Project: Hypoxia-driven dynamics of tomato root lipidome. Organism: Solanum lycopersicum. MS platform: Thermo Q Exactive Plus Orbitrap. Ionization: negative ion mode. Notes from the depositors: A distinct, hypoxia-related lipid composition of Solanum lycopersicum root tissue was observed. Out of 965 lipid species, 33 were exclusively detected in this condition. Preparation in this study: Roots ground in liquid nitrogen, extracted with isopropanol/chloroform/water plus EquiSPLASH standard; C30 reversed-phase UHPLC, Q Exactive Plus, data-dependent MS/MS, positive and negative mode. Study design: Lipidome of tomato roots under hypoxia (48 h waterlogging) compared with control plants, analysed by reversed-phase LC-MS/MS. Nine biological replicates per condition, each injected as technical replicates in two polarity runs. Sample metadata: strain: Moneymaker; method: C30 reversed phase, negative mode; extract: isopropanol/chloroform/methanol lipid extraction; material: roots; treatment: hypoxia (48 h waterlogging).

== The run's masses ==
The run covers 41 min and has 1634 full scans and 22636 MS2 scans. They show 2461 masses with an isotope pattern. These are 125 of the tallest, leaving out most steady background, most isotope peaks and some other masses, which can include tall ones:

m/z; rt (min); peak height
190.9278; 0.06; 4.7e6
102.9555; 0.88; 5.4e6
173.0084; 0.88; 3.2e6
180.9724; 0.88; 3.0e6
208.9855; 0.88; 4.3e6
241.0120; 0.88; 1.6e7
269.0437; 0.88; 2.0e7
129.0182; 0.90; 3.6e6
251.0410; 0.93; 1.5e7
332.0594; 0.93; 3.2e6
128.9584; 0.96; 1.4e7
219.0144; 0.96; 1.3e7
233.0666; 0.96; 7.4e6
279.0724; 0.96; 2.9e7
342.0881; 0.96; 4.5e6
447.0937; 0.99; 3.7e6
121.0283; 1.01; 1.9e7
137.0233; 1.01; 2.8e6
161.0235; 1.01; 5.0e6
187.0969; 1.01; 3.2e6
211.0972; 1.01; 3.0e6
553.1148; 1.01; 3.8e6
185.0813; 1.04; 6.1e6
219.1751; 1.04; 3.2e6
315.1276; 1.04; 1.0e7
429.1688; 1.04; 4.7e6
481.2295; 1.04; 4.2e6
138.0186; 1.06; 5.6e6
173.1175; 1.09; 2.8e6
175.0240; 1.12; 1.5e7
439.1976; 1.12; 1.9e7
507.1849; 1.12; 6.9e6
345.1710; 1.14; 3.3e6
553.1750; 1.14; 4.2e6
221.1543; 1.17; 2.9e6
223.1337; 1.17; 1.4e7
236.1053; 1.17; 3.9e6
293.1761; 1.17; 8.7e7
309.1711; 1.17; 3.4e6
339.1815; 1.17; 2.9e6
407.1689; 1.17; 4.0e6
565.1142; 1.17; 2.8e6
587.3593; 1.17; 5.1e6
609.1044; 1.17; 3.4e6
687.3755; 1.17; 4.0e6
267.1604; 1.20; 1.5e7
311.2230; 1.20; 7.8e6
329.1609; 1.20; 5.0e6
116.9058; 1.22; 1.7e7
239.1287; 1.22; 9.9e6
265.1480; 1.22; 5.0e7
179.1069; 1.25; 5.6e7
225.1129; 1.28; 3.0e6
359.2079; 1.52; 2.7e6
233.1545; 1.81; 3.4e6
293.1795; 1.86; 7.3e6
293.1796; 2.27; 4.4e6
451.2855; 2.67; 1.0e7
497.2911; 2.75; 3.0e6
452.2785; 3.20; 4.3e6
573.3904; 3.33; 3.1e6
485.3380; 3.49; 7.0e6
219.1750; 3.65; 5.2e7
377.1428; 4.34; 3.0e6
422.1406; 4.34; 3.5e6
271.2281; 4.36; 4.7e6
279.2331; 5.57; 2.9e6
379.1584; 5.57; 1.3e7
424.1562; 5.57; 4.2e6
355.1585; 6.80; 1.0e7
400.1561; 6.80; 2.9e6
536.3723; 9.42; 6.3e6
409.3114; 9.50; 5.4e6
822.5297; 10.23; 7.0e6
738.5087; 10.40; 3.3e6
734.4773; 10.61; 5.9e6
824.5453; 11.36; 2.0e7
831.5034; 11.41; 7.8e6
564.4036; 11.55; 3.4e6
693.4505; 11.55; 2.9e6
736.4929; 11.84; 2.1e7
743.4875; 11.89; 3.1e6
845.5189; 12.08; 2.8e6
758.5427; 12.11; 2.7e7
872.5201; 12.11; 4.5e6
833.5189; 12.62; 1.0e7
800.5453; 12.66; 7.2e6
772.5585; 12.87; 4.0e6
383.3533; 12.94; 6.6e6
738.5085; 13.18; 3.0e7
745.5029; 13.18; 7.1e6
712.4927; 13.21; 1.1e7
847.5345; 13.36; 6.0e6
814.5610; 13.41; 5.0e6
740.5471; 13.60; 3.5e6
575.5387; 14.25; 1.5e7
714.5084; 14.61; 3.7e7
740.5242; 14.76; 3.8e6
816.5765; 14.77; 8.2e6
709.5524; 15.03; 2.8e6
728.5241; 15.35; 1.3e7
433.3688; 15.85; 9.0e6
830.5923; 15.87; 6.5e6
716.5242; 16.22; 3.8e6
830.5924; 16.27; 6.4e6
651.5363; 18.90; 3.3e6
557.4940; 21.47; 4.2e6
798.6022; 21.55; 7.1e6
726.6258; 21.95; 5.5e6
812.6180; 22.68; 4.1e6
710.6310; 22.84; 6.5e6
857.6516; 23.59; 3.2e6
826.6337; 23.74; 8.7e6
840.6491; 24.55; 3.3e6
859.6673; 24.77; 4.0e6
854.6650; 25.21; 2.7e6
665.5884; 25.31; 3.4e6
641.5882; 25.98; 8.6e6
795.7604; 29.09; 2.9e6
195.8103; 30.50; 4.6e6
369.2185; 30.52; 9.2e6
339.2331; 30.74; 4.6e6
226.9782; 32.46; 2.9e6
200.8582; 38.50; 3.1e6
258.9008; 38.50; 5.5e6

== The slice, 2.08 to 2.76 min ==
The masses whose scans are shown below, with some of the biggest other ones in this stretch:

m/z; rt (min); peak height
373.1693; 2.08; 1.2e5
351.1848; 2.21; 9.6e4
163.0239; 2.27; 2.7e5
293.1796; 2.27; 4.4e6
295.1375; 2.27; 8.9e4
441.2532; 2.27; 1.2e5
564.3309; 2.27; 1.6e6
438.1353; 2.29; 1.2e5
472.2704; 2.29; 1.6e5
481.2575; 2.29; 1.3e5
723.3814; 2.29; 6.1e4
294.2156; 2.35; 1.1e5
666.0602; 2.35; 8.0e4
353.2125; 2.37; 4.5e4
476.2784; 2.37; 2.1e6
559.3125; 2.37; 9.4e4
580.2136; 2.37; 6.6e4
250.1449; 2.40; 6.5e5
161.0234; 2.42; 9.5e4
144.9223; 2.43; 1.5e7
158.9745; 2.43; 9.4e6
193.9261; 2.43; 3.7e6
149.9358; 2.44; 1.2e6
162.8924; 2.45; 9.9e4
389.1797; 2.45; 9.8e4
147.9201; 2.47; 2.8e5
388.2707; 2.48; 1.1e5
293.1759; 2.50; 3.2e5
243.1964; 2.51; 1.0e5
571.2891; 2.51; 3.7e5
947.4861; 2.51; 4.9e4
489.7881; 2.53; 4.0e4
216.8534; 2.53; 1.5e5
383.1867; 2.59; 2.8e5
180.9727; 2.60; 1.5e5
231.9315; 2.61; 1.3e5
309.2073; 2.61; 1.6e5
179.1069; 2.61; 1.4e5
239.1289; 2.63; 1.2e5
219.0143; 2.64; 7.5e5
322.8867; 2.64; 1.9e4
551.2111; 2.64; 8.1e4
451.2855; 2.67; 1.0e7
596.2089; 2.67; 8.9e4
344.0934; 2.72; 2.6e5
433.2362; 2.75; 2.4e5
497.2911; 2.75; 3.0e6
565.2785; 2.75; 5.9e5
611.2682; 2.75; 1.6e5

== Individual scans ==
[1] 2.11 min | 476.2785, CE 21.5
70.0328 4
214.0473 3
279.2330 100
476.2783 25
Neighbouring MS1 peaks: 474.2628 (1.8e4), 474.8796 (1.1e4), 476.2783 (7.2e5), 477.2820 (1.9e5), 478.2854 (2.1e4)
lysophosphatidylethanolamine; LPE 18:2; C23H44NO7P; [M-H]-. The chain is known only by its carbons and double bonds.
Annotated peaks: 279.2330 = C18H31O2- (C5H12NO5P lost) | 476.2783 = precursor

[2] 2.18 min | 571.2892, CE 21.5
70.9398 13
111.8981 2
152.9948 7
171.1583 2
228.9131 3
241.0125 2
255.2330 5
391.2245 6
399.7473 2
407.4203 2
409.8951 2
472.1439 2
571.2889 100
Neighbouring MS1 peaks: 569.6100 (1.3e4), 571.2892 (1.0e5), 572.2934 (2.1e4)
Level 3: LPI 16:0 | C25H49O12P | [M-H]-.
Annotated peaks: 241.0125 = C6H10O8P- | 255.2330 = C16H31O2- | 391.2245 = C19H36O6P- (C6H12O6 lost) | 571.2889 = precursor

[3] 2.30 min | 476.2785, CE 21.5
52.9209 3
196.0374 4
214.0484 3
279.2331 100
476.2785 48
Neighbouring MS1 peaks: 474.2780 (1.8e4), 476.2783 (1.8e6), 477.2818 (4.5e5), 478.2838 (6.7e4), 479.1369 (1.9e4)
Lipid: LPE 18:2 (C23H44NO7P, [M-H]-). Double-bond position and branching are not determined.
Annotated peaks: 196.0374 = C5H11NO5P- | 279.2331 = C18H31O2- (C5H12NO5P lost) | 476.2785 = precursor

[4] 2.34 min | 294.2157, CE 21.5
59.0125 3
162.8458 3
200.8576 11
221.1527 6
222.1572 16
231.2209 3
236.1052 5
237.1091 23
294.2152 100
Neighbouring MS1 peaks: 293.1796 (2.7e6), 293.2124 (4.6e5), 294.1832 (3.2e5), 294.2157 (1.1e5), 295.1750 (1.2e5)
Composition C18H29O3-; not identified further. What was isolated is the M+1 isotope of that ion. The spectrum may be mixed.

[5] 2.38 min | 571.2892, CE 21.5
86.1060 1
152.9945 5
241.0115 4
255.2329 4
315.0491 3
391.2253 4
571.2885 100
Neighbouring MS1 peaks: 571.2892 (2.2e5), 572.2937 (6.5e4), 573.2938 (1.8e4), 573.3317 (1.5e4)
Fragments are those of a lysophosphatidylinositol. Mass fits LPI 16:0, C25H49O12P, as [M-H]-. Branching and the place of the chain on the backbone are not determined.
Annotated peaks: 241.0115 = C6H10O8P- | 255.2329 = C16H31O2- | 315.0491 = C9H16O10P- | 391.2253 = C19H36O6P- (C6H12O6 lost) | 571.2885 = precursor

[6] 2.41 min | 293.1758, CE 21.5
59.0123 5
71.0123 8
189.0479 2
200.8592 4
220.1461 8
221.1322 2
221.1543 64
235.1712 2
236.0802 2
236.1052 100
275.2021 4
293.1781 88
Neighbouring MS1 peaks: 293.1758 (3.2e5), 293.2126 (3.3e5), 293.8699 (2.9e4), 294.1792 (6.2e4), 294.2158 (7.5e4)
C17H25O4-; most likely C17H26O4 as [M-H]-. No structure assigned. Confidence 0.98.
Annotated peaks: 221.1543 = C14H21O2- (C3H4O2 lost) | 236.1052 = C13H16O4-• | 293.1781 = precursor
Ranked candidates for C17H26O4 [M-H]-: CC(C)(C)C1=CC(O)(CCC(=O)O)C=C(C(C)(C)C)C1=O (0.37) | CCOC(=O)C1=CC(O)(C(C)(C)C)C(=O)C(C(C)(C)C)=C1 (0.04) | (3,5-ditert-butyl-4-hydroxyphenyl) 3-hydroxypropanoate, CC(C)(C)c1cc(OC(=O)CCO)cc(C(C)(C)C)c1O (0.04) | other (0.55)

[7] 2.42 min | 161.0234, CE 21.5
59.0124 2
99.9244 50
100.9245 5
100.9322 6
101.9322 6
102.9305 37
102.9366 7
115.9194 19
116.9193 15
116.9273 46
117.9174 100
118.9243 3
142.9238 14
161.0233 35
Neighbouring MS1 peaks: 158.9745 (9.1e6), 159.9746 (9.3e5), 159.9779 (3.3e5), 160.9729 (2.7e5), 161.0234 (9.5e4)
Likely inorganic or metal-containing ion. Confidence 0.80. The spectrum may be mixed.

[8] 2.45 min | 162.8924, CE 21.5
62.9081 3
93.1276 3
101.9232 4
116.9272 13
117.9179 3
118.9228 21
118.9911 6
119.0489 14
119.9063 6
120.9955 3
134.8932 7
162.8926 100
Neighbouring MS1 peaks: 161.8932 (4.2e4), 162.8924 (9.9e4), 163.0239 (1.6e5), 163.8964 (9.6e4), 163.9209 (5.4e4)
Likely inorganic or metal-containing ion. Confidence 0.80. The spectrum may be mixed.

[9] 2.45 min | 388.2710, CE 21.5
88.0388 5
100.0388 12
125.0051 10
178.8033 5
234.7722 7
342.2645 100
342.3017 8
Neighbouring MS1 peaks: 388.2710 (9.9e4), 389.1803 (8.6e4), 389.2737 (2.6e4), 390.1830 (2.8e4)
Ion formula probably C20H38NO6-. This scan alone may not settle the call. Confidence 0.69.
Annotated peaks: 342.2645 = C19H36NO4- (CH2O2 lost)

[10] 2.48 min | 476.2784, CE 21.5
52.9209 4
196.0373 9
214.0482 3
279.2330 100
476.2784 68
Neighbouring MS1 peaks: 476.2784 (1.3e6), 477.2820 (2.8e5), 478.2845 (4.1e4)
C23H43NO7P-; most likely C23H44NO7P as [M-H]-. No structure assigned. Confidence 1.00.
Annotated peaks: 196.0373 = C5H11NO5P- | 279.2330 = C18H31O2- (C5H12NO5P lost) | 476.2784 = precursor

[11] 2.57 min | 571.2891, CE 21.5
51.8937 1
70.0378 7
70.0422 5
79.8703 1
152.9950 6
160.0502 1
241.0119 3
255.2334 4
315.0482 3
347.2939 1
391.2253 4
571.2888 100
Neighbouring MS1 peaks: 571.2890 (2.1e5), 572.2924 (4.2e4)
LPI 16:0, C25H49O12P, [M-H]-; lysophosphatidylinositol by its class-specific fragments. The spectrum gives chain length, not branching or attachment site.
Annotated peaks: 152.9950 = C3H6O5P- | 241.0119 = C6H10O8P- | 255.2334 = C16H31O2- | 315.0482 = C9H16O10P- | 391.2253 = C19H36O6P- (C6H12O6 lost) | 571.2888 = precursor

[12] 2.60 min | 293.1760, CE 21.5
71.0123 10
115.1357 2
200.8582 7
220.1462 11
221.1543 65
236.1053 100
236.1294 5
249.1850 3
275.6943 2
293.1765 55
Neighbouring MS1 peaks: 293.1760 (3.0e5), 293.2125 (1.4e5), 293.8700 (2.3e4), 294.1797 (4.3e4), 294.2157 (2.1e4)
C17H25O4-; most likely C17H26O4 as [M-H]-. No structure assigned. Confidence 0.99.
Annotated peaks: 220.1462 = C14H20O2-• | 221.1543 = C14H21O2- (C3H4O2 lost) | 236.1053 = C13H16O4-• | 293.1765 = precursor
Ranked candidates for C17H26O4 [M-H]-: CC(C)(C)C1=CC(O)(CCC(=O)O)C=C(C(C)(C)C)C1=O (0.37) | CCOC(=O)C1=CC(O)(C(C)(C)C)C(=O)C(C(C)(C)C)=C1 (0.04) | (3,5-ditert-butyl-4-hydroxyphenyl) 3-hydroxypropanoate, CC(C)(C)c1cc(OC(=O)CCO)cc(C(C)(C)C)c1O (0.04) | other (0.55)

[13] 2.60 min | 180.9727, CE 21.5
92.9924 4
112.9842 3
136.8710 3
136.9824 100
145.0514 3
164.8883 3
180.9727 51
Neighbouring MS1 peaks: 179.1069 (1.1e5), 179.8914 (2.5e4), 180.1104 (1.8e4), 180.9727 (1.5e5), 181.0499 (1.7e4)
Likely inorganic or metal-containing ion. Confidence 0.80.

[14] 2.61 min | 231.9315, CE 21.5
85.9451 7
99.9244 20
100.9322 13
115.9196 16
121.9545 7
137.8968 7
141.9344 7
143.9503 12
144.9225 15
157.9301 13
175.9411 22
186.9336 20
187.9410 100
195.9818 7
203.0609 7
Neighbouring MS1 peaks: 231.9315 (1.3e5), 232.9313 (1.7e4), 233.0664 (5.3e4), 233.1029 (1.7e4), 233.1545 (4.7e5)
Likely inorganic or metal-containing ion. Confidence 0.80.

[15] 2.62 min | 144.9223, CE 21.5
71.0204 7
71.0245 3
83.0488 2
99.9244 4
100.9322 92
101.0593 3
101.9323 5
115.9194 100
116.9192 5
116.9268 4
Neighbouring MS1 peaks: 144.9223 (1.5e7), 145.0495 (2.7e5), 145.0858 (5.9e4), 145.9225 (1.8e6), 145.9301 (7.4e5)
Likely inorganic or metal-containing ion. Confidence 0.80.

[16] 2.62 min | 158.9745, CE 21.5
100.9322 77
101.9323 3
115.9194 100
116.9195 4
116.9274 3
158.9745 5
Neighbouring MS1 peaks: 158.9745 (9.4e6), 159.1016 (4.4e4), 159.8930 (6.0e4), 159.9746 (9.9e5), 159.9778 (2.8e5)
Likely inorganic or metal-containing ion. Confidence 0.80.

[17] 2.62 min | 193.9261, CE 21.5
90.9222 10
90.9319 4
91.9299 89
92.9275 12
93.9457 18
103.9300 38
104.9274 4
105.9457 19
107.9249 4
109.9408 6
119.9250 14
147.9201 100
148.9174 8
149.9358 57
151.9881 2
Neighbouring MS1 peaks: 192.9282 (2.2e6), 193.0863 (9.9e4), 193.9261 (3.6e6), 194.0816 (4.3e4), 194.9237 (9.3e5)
Likely inorganic or metal-containing ion. Confidence 0.80.

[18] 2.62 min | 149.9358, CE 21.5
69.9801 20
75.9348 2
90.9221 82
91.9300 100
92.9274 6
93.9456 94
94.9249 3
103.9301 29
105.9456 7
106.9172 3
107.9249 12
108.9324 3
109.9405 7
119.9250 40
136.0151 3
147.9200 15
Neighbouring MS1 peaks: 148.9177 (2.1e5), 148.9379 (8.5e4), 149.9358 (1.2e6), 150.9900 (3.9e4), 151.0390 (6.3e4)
Likely inorganic or metal-containing ion. Confidence 0.80.

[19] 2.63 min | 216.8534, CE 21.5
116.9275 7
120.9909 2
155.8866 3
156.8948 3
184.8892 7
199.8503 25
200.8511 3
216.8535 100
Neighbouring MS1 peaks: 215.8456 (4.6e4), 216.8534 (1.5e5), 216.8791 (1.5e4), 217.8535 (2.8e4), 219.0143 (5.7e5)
Likely inorganic or metal-containing ion. Confidence 0.80.

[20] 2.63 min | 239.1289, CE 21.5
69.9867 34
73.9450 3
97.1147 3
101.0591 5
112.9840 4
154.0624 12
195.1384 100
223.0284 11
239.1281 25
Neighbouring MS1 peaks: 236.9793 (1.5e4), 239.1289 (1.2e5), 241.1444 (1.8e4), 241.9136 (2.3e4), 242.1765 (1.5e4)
C13H19O4-; most likely C13H20O4 as [M-H]-. No structure assigned. This scan alone may not settle the call. Confidence 0.74.
Annotated peaks: 195.1384 = C12H19O2- (CO2 lost) | 239.1281 = precursor

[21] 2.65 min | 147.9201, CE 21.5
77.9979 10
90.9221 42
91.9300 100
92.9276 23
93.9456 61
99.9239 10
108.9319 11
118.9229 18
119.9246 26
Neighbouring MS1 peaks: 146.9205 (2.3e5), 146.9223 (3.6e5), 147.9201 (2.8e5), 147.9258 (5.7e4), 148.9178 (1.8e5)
Likely inorganic or metal-containing ion. Confidence 0.80.

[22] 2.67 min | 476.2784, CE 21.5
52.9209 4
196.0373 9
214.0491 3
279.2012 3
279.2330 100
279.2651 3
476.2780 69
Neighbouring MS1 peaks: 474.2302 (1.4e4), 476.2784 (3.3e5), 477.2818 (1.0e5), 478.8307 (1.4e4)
LPE 18:2, C23H44NO7P, [M-H]-; lysophosphatidylethanolamine by its class-specific fragments.
Annotated peaks: 196.0373 = C5H11NO5P- | 279.2330 = C18H31O2- (C5H12NO5P lost) | 476.2780 = precursor

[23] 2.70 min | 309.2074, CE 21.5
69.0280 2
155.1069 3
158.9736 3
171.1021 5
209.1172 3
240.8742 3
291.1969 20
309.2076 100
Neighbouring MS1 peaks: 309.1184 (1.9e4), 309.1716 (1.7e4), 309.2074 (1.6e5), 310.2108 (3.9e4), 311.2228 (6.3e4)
C18H29O4-; most likely C18H30O4 as [M-H]-. No structure assigned. Confidence 0.97.
Annotated peaks: 155.1069 = C9H15O2- (C9H14O2 lost) | 171.1021 = C9H15O3- (C9H14O lost) | 291.1969 = C18H27O3- (H2O lost) | 309.2076 = precursor

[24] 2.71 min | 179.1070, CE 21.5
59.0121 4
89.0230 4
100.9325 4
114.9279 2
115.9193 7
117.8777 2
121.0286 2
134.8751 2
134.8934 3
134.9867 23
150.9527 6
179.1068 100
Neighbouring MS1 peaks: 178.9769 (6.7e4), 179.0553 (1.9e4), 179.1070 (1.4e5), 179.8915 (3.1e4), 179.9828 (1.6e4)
Likely inorganic or metal-containing ion. Confidence 0.80.

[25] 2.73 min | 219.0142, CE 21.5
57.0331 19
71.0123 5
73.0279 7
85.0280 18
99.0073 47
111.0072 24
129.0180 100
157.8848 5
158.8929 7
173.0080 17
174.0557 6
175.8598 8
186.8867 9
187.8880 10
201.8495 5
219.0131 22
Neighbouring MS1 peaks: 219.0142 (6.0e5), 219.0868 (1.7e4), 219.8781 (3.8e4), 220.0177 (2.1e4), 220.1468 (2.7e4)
Ion formula probably C7H7O8-.

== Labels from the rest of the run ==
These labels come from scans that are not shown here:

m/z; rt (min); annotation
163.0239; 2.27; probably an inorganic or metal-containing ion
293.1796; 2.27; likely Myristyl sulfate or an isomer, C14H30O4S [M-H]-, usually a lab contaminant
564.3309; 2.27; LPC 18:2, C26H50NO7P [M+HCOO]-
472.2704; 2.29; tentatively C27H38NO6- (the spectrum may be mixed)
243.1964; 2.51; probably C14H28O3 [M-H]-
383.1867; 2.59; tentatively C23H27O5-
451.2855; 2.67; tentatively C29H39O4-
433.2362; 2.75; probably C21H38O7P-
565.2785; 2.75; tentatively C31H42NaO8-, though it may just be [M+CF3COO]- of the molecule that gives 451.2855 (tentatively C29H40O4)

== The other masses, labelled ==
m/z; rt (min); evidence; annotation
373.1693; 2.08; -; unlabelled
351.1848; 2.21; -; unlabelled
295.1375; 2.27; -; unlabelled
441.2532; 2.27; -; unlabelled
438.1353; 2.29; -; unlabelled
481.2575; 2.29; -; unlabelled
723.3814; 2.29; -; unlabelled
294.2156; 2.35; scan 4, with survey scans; probably an isotope peak of 293.2125
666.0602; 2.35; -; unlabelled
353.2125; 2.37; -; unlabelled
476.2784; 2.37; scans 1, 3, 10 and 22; LPE 18:2, C23H44NO7P [M-H]-
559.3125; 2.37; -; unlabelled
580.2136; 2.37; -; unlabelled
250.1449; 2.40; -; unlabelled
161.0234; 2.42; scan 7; probably an inorganic or metal-containing ion
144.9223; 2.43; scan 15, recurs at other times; probably an inorganic or metal-containing ion (perhaps background, or a peak's tail)
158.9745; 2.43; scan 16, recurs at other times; probably an inorganic or metal-containing ion (perhaps background, or a peak's tail)
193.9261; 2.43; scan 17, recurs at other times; probably an inorganic or metal-containing ion (perhaps background, or a peak's tail)
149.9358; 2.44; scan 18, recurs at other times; probably an inorganic or metal-containing ion (perhaps background, or a peak's tail)
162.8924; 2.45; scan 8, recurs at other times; probably an inorganic or metal-containing ion (perhaps background, or a peak's tail)
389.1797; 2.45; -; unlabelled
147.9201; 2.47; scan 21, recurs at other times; probably an inorganic or metal-containing ion (perhaps background, or a peak's tail)
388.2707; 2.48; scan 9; tentatively C20H38NO6-
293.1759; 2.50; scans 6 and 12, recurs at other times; probably C17H26O4 [M-H]- (perhaps background, or a peak's tail)
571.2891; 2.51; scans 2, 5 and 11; LPI 16:0, C25H49O12P [M-H]-
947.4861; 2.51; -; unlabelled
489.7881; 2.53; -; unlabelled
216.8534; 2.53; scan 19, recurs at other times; probably an inorganic or metal-containing ion (perhaps background, or a peak's tail)
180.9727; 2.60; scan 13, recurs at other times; probably an inorganic or metal-containing ion (perhaps background, or a peak's tail)
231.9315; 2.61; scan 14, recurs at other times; probably an inorganic or metal-containing ion (perhaps background, or a peak's tail)
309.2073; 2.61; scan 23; probably C18H30O4 [M-H]-
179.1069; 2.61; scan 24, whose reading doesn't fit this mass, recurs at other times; unlabelled (perhaps background, or a peak's tail)
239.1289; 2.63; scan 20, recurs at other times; probably C13H20O4 [M-H]- (perhaps background, or a peak's tail)
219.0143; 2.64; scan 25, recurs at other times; tentatively C7H7O8- (perhaps background, or a peak's tail)
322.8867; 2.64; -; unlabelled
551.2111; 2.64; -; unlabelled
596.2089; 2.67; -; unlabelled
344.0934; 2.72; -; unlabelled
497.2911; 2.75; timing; probably [M+HCOO]- of the molecule that gives 451.2855 (tentatively C29H40O4)
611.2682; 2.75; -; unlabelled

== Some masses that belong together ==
- At 2.67 min, 2 masses probably come from one molecule, C29H40O4: 451.2855 [M-H]- and 497.2911 [M+HCOO]-.